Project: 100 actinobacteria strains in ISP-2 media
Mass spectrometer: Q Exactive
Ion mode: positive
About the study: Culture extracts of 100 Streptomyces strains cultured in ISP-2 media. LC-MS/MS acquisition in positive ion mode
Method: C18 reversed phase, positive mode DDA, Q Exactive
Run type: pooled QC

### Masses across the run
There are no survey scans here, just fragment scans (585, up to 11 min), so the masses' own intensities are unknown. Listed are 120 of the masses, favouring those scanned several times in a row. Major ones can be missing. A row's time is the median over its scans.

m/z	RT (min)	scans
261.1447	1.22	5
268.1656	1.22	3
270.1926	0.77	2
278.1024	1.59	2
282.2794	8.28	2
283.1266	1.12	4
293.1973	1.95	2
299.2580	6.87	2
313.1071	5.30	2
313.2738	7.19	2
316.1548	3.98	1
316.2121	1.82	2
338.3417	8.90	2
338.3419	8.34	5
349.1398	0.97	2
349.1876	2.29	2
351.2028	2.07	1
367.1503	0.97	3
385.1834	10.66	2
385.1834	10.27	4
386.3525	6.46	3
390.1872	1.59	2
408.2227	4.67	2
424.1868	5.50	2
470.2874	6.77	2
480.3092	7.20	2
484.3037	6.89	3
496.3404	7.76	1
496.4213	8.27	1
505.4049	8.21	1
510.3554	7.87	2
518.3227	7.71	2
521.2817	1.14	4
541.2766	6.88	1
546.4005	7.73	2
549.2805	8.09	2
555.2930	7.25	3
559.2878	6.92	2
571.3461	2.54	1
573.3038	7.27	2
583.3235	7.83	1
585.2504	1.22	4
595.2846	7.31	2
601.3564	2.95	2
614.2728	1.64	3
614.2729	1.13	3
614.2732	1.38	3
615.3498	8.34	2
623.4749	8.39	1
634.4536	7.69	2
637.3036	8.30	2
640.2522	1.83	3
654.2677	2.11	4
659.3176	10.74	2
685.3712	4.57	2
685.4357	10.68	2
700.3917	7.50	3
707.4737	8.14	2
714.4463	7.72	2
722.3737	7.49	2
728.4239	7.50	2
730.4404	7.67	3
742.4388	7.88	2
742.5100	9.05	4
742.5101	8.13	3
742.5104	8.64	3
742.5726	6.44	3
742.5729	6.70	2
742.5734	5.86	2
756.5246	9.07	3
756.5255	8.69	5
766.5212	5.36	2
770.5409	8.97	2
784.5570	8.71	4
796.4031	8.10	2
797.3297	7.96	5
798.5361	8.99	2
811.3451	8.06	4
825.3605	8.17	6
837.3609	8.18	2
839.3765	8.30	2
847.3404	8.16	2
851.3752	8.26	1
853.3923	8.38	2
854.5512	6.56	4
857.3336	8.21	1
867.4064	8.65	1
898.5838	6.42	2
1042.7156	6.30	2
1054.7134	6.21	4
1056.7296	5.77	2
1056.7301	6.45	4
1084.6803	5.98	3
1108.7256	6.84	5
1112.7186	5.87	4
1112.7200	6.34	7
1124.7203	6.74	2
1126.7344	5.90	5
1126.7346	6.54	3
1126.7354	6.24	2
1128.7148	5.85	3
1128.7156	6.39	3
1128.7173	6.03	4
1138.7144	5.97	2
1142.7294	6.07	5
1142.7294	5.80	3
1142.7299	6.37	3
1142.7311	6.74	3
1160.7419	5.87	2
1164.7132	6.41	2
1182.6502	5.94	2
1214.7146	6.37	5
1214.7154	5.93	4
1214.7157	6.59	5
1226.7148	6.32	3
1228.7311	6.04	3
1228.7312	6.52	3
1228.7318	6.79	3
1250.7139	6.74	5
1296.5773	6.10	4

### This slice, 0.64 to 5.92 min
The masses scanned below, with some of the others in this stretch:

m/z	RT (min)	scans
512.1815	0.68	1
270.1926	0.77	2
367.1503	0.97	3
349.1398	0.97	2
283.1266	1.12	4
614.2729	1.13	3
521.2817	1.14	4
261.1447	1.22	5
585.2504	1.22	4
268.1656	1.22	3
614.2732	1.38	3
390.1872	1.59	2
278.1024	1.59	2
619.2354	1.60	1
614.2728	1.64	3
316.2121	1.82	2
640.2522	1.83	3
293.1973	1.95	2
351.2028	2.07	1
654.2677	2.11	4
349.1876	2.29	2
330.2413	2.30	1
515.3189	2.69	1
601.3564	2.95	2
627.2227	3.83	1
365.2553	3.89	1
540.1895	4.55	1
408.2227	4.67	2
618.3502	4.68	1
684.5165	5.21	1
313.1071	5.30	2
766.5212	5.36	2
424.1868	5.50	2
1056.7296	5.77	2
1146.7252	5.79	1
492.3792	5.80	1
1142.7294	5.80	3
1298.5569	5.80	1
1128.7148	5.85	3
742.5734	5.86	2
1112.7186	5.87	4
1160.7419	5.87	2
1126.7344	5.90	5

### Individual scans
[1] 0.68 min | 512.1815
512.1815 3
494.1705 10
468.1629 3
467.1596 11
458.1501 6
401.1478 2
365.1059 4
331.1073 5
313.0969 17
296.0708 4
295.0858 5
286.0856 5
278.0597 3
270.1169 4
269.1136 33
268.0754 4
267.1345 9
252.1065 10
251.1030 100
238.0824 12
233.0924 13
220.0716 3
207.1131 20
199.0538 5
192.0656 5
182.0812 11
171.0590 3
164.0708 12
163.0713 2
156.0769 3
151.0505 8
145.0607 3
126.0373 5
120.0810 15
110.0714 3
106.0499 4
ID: Likely formula C21H29N5O8S ([M+H]+, ion C21H30N5O8S+). (p = 0.81).
Assigned peaks: 120.0810 = C8H10N+; 126.0373 = C6H8NS+; 151.0505 = C7H7N2O2+; 164.0708 = C9H10NO2+; 182.0812 = C9H12NO3+; 192.0656 = C10H10NO3+; 207.1131 = C11H15N2O2+; 233.0924 = C12H13N2O3+; 238.0824 = C10H12N3O4+; 251.1030 = C12H15N2O4+; 267.1345 = C13H19N2O4+; 269.1136 = C12H17N2O5+; 458.1501 = C21H24N5O5S+ loss of 3 H2O; 467.1596 = C20H27N4O7S+ loss of CH3NO; 494.1705 = C21H28N5O7S+ loss of H2O; 512.1815 = precursor

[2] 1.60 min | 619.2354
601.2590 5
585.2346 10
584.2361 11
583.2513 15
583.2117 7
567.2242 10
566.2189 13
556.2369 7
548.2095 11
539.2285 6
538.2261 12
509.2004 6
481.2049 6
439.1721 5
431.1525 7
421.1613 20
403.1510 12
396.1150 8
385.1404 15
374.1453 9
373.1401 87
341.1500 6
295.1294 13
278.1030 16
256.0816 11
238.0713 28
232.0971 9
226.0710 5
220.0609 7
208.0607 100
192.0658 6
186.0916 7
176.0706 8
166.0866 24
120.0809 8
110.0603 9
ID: Likely formula C26H38N2O15 ([M+H]+, ion C26H39N2O15+). (p = 0.81).
Structure candidates for C26H38N2O15 [M+H]+, most likely first: O=C(CCC(NCC(=O)C(O)C(OC1OC(CO)C(O)C(O)C1O)C(O)CO)C(=O)O)NC(Cc1ccccc1)C(=O)O (in silico): 11%; not listed: 89%
Assigned peaks: 110.0603 = C6H8NO+; 120.0809 = C8H10N+; 166.0866 = C9H12NO2+; 176.0706 = C10H10NO2+; 186.0916 = C12H12NO+; 192.0658 = C10H10NO3+; 208.0607 = C10H10NO4+; 220.0609 = C11H10NO4+; 226.0710 = C10H12NO5+; 232.0971 = C13H14NO3+; 238.0713 = C11H12NO5+; 256.0816 = C11H14NO6+; 278.1030 = C14H16NO5+; 295.1294 = C14H19N2O5+; 396.1150 = C14H22NO12+; 421.1613 = C20H25N2O8+; 431.1525 = C14H27N2O13+; 439.1721 = C20H27N2O9+; 481.2049 = C19H33N2O12+; 509.2004 = C25H33O11+; 538.2261 = C23H38O14+•; 548.2095 = C24H36O14+•; 566.2189 = C24H38O15+•; 583.2117 = C26H35N2O13+ loss of 2 H2O

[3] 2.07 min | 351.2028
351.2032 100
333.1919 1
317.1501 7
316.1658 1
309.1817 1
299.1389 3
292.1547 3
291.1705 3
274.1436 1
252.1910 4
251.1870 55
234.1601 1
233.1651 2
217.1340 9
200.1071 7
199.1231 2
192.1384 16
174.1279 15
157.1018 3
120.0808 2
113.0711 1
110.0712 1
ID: Likely formula C17H26N4O4 ([M+H]+, ion C17H27N4O4+). (p = 0.83).
Structure candidates for C17H26N4O4 [M+H]+, most likely first: NC(N)=NCCCC(O)C(Cc1ccccc1)NC(=O)CCC(=O)O (in silico): 21%; not listed: 79%
Assigned peaks: 120.0808 = C8H10N+; 157.1018 = C12H13+; 174.1279 = C12H16N+; 192.1384 = C12H18NO+; 200.1071 = C13H14NO+; 217.1340 = C13H17N2O+; 251.1870 = C13H23N4O+; 291.1705 = C16H23N2O3+ loss of CH4N2O; 292.1547 = C16H22NO4+ loss of CH5N3; 351.2032 = precursor

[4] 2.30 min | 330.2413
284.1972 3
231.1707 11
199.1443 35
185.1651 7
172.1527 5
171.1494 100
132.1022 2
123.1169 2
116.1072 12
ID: Low-mass fragments fit 116.1072 C6H14NO+.

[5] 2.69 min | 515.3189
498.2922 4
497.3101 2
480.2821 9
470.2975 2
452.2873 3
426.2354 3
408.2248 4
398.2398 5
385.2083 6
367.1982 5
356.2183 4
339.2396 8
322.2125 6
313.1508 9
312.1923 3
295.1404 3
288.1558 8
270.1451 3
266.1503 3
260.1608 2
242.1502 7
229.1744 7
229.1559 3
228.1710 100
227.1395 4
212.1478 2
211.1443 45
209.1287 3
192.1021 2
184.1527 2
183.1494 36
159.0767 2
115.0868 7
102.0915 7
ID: Likely formula C23H42N6O7 ([M+H]+, ion C23H43N6O7+). (p = 0.82). Likely class: Polypeptides.
Assigned peaks: 102.0915 = C5H12NO+; 115.0868 = C5H11N2O+; 183.1494 = C10H19N2O+; 211.1443 = C11H19N2O2+; 228.1710 = C11H22N3O2+; 242.1502 = C11H20N3O3+; 288.1558 = C12H22N3O5+; 313.1508 = C13H21N4O5+; 322.2125 = C17H28N3O3+; 339.2396 = C17H31N4O3+; 356.2183 = C17H30N3O5+; 367.1982 = C17H27N4O5+; 385.2083 = C17H29N4O6+; 398.2398 = C18H32N5O5+; 480.2821 = C23H38N5O6+ loss of H2O + NH3; 498.2922 = C23H40N5O7+ loss of NH3

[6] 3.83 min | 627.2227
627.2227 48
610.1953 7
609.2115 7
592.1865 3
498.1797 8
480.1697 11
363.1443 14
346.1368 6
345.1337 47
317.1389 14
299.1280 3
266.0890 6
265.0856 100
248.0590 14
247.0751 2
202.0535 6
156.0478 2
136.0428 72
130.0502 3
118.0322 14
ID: Ion formula probably C28H39N2O12S+. (p = 0.56).
Assigned peaks: 118.0322 = C4H8NOS+; 136.0428 = C4H10NO2S+; 202.0535 = C8H12NO3S+; 248.0590 = C9H14NO5S+; 480.1697 = C23H30NO8S+; 498.1797 = C23H32NO9S+; 609.2115 = C28H37N2O11S+ loss of H2O; 610.1953 = C28H36NO12S+ loss of NH3; 627.2227 = precursor

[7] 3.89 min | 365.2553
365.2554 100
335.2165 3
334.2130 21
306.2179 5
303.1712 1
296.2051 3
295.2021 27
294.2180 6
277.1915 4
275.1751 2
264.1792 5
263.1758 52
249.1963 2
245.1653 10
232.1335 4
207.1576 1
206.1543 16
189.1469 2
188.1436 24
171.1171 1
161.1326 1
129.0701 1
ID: Losses from the precursor: CH5N to 334.2130. Formula candidates: C19H33N4O3+ 0.52. The first would be C19H32N4O3 as [M+H]+. Under C19H33N4O3+: assigned product ions: 334.2130 C18H28N3O3+, 306.2179 C17H28N3O2+, 295.2021 C16H27N2O3+, 294.2180 C16H28N3O2+, 277.1915 C16H25N2O2+, 263.1758 C15H23N2O2+, 245.1653 C15H21N2O+, 232.1335 C14H18NO2+, 206.1543 C13H20NO+, 188.1436 C13H18N+.

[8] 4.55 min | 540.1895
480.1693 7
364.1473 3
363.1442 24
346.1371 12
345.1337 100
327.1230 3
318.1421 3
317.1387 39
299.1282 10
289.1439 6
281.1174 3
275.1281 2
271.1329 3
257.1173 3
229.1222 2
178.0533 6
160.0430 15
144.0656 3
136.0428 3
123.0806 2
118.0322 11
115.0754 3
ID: Likely formula C25H33NO10S ([M+H]+, ion C25H34NO10S+). (p = 0.70).
Assigned peaks: 118.0322 = C4H8NOS+; 160.0430 = C6H10NO2S+; 178.0533 = C6H12NO3S+; 289.1439 = C17H21O4+; 299.1282 = C18H19O4+; 317.1387 = C18H21O5+; 345.1337 = C19H21O6+; 363.1442 = C19H23O7+; 480.1693 = C23H30NO8S+ loss of C2H4O2

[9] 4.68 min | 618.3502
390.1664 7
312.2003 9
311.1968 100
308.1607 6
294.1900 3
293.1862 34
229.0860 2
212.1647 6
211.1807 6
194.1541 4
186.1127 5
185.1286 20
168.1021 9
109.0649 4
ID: Ion formula probably C31H48N5O8+. (p = 0.51).
Assigned peaks: 168.1021 = C9H14NO2+; 185.1286 = C9H17N2O2+; 186.1127 = C9H16NO3+; 194.1541 = C12H20NO+; 211.1807 = C12H23N2O+; 212.1647 = C12H22NO2+; 293.1862 = C16H25N2O3+; 308.1607 = C15H22N3O4+; 311.1968 = C16H27N2O4+; 390.1664 = C19H24N3O6+

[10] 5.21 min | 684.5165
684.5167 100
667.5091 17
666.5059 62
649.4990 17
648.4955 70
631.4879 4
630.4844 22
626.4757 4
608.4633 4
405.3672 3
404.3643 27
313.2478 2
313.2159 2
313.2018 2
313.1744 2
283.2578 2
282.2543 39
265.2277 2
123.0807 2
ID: Losses from the precursor: H2O to 666.5059, 2 H2O to 648.4955, 3 H2O to 630.4844. Formula candidates: C37H70N3O8+ 0.35.

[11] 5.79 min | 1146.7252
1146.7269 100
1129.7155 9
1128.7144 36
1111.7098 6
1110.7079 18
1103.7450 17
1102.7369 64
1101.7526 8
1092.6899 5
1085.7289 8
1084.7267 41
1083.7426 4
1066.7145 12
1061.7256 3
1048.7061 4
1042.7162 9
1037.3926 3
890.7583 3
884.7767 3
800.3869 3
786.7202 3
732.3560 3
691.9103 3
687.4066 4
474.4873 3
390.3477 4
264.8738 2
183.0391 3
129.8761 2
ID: Ion formula probably C58H104N3O19+. Another ion of the same compound would help confirm this. (p = 0.65).
Assigned peaks: 390.3477 = C24H44N3O+; 687.4066 = C34H59N2O12+; 732.3560 = C33H54N3O15+; 786.7202 = C47H96NO7+; 890.7583 = C53H100N3O7+; 1042.7162 = C55H100N3O15+; 1048.7061 = C57H98N3O14+; 1066.7145 = C57H100N3O15+ loss of CH4O4; 1084.7267 = C57H102N3O16+ loss of CH2O3; 1102.7369 = C57H104N3O17+ loss of CO2; 1110.7079 = C58H100N3O17+ loss of 2 H2O; 1128.7144 = C58H102N3O18+ loss of H2O; 1146.7269 = precursor

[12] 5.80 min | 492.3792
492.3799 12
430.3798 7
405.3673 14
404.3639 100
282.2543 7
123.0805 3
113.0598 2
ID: Formula candidates: C28H50N3O4+ 0.18.

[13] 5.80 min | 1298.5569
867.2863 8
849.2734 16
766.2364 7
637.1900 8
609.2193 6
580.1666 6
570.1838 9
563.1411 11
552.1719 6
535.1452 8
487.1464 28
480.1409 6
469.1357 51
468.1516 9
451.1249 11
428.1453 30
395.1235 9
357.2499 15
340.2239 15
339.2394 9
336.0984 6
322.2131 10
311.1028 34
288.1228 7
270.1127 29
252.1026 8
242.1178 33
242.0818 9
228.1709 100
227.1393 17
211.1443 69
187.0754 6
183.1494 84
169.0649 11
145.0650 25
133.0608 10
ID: No annotation.

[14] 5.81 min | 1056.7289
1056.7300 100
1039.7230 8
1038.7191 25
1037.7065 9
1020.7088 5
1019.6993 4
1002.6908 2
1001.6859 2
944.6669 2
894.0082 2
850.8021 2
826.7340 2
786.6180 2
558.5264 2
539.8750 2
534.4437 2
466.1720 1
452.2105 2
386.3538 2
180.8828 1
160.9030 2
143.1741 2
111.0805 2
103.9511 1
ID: Tentatively Amycin B, CNC(=N)NCCCC=CCCCC(C)CC(C)C1OC(=O)C(C)C(O)C=CC(C)C(O)CC(O)C(C)C(O)CCC(C)C(O)CC2(O)OC(CC(O)CC(O)CC(O)C(C)C(O)C=CC=CC1C)CC(O)C2O or a related isomer (C56H101N3O15, [M+H]+). A better scan would help confirm this. (p = 0.60).
Assigned peaks: 111.0805 = C7H11O+; 386.3538 = C25H44N3+; 452.2105 = C14H34N3O13+; 466.1720 = C22H28NO10+; 786.6180 = C43H84N3O9+; 944.6669 = C51H94NO14+; 1001.6859 = C53H97N2O15+ loss of C3H5N; 1019.6993 = C56H97N3O13+•; 1020.7088 = C56H98N3O13+ loss of 2 H2O; 1038.7191 = C56H100N3O14+ loss of H2O; 1056.7300 = precursor

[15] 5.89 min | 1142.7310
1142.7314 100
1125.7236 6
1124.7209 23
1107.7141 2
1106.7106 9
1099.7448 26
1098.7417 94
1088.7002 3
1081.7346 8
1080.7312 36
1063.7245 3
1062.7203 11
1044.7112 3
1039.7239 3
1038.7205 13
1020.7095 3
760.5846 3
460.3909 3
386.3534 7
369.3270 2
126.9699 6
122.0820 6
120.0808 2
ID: Tentatively Niphimycin, CNC(=N)NCCCC=CCCCC(C)CC(C)C1OC(=O)C(C)C(O)C=CC(C)C(O)CC(O)C(C)C(O)CCC(C)C(O)CC2(O)OC(CC(OC(=O)CC(=O)O)CC(O)CC(O)C(C)C(O)C=CC=CC1C)CC(O)C2O or a related isomer (C59H103N3O18, [M+H]+). (p = 0.52). Likely class: Macrolides and analogues.
Structure candidates for C59H103N3O18 [M+H]+, most likely first: Niphimycin, CNC(=N)NCCCC=CCCCC(C)CC(C)C1OC(=O)C(C)C(O)C=CC(C)C(O)CC(O)C(C)C(O)CCC(C)C(O)CC2(O)OC(CC(OC(=O)CC(=O)O)CC(O)CC(O)C(C)C(O)C=CC=CC1C)CC(O)C2O: 25%; Scopafungin, CC(CCCC=CCCCN(C)C(=N)N)CC(C)C1OC(=O)C(C)C(O)C=CC(C)C(O)C(C)C(O)C(C)C(O)CCCC(O)CC2(O)OC(CC(OC(=O)CC(=O)O)CC(O)CC(O)C(C)C(O)C=CC=CC1C)CC(O)C2O: 21%; niphimycin C, CN=C(N)NCCCC=CCCCC(C)CC(C)C1OC(=O)C(C)C(O)C=CC(C)C(O)CC(O)C(C)C(O)CCC(C)C(O)CC2(O)OC(CC(O)CC(OC(=O)CC(=O)O)CC(O)C(C)C(O)C=CC=CC1C)CC(O)C2O: 11%; not listed: 43%
Assigned peaks: 122.0820 = C4H12NO3+; 386.3534 = C25H44N3+; 1038.7205 = C56H100N3O14+; 1062.7203 = C58H100N3O14+ loss of CH4O4; 1080.7312 = C58H102N3O15+ loss of CH2O3; 1098.7417 = C58H104N3O16+ loss of CO2; 1106.7106 = C59H100N3O16+ loss of 2 H2O; 1124.7209 = C59H102N3O17+ loss of H2O; 1142.7314 = precursor

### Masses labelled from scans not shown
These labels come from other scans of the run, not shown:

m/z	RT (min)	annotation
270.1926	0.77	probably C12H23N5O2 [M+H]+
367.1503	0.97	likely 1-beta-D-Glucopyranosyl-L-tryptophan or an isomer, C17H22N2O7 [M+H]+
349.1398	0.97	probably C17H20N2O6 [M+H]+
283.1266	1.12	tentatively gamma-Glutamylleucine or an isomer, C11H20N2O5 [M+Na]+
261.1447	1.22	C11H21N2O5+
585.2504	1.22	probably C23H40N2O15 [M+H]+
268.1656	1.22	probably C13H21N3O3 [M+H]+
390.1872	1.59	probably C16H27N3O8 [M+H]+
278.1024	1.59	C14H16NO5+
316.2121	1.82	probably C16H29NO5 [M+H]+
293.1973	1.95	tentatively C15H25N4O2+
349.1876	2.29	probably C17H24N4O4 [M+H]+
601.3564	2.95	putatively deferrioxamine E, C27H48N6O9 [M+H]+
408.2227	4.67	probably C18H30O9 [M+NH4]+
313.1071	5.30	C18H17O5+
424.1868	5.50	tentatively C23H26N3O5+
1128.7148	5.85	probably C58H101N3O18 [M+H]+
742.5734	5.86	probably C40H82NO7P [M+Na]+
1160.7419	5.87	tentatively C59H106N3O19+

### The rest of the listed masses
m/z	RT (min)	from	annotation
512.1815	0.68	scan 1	probably C21H29N5O8S [M+H]+
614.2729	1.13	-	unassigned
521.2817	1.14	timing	probably [2M+H]+ of the molecule that gives 283.1266 (tentatively gamma-Glutamylleucine or an isomer)
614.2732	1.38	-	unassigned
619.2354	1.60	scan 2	probably C26H38N2O15 [M+H]+
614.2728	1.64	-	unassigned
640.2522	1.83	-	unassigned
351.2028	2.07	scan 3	probably C17H26N4O4 [M+H]+
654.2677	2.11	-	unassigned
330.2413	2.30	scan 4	unassigned
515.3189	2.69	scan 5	probably C23H42N6O7 [M+H]+
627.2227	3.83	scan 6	tentatively C28H39N2O12S+
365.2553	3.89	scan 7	unassigned
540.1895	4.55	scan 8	probably C25H33NO10S [M+H]+
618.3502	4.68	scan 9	tentatively C31H48N5O8+
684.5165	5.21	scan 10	unassigned
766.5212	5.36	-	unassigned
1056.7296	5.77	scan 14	tentatively Amycin B or an isomer, C56H101N3O15 [M+H]+
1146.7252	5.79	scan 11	tentatively C58H104N3O19+
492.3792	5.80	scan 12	unassigned
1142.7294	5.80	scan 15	tentatively Niphimycin or an isomer, C59H103N3O18 [M+H]+
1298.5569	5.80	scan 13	unassigned
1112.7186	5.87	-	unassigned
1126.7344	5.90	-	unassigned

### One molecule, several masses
- At 1.12 min, 2 masses probably come from one molecule, tentatively gamma-Glutamylleucine or an isomer (C11H20N2O5): 283.1266 [M+Na]+ and 521.2817 [2M+H]+.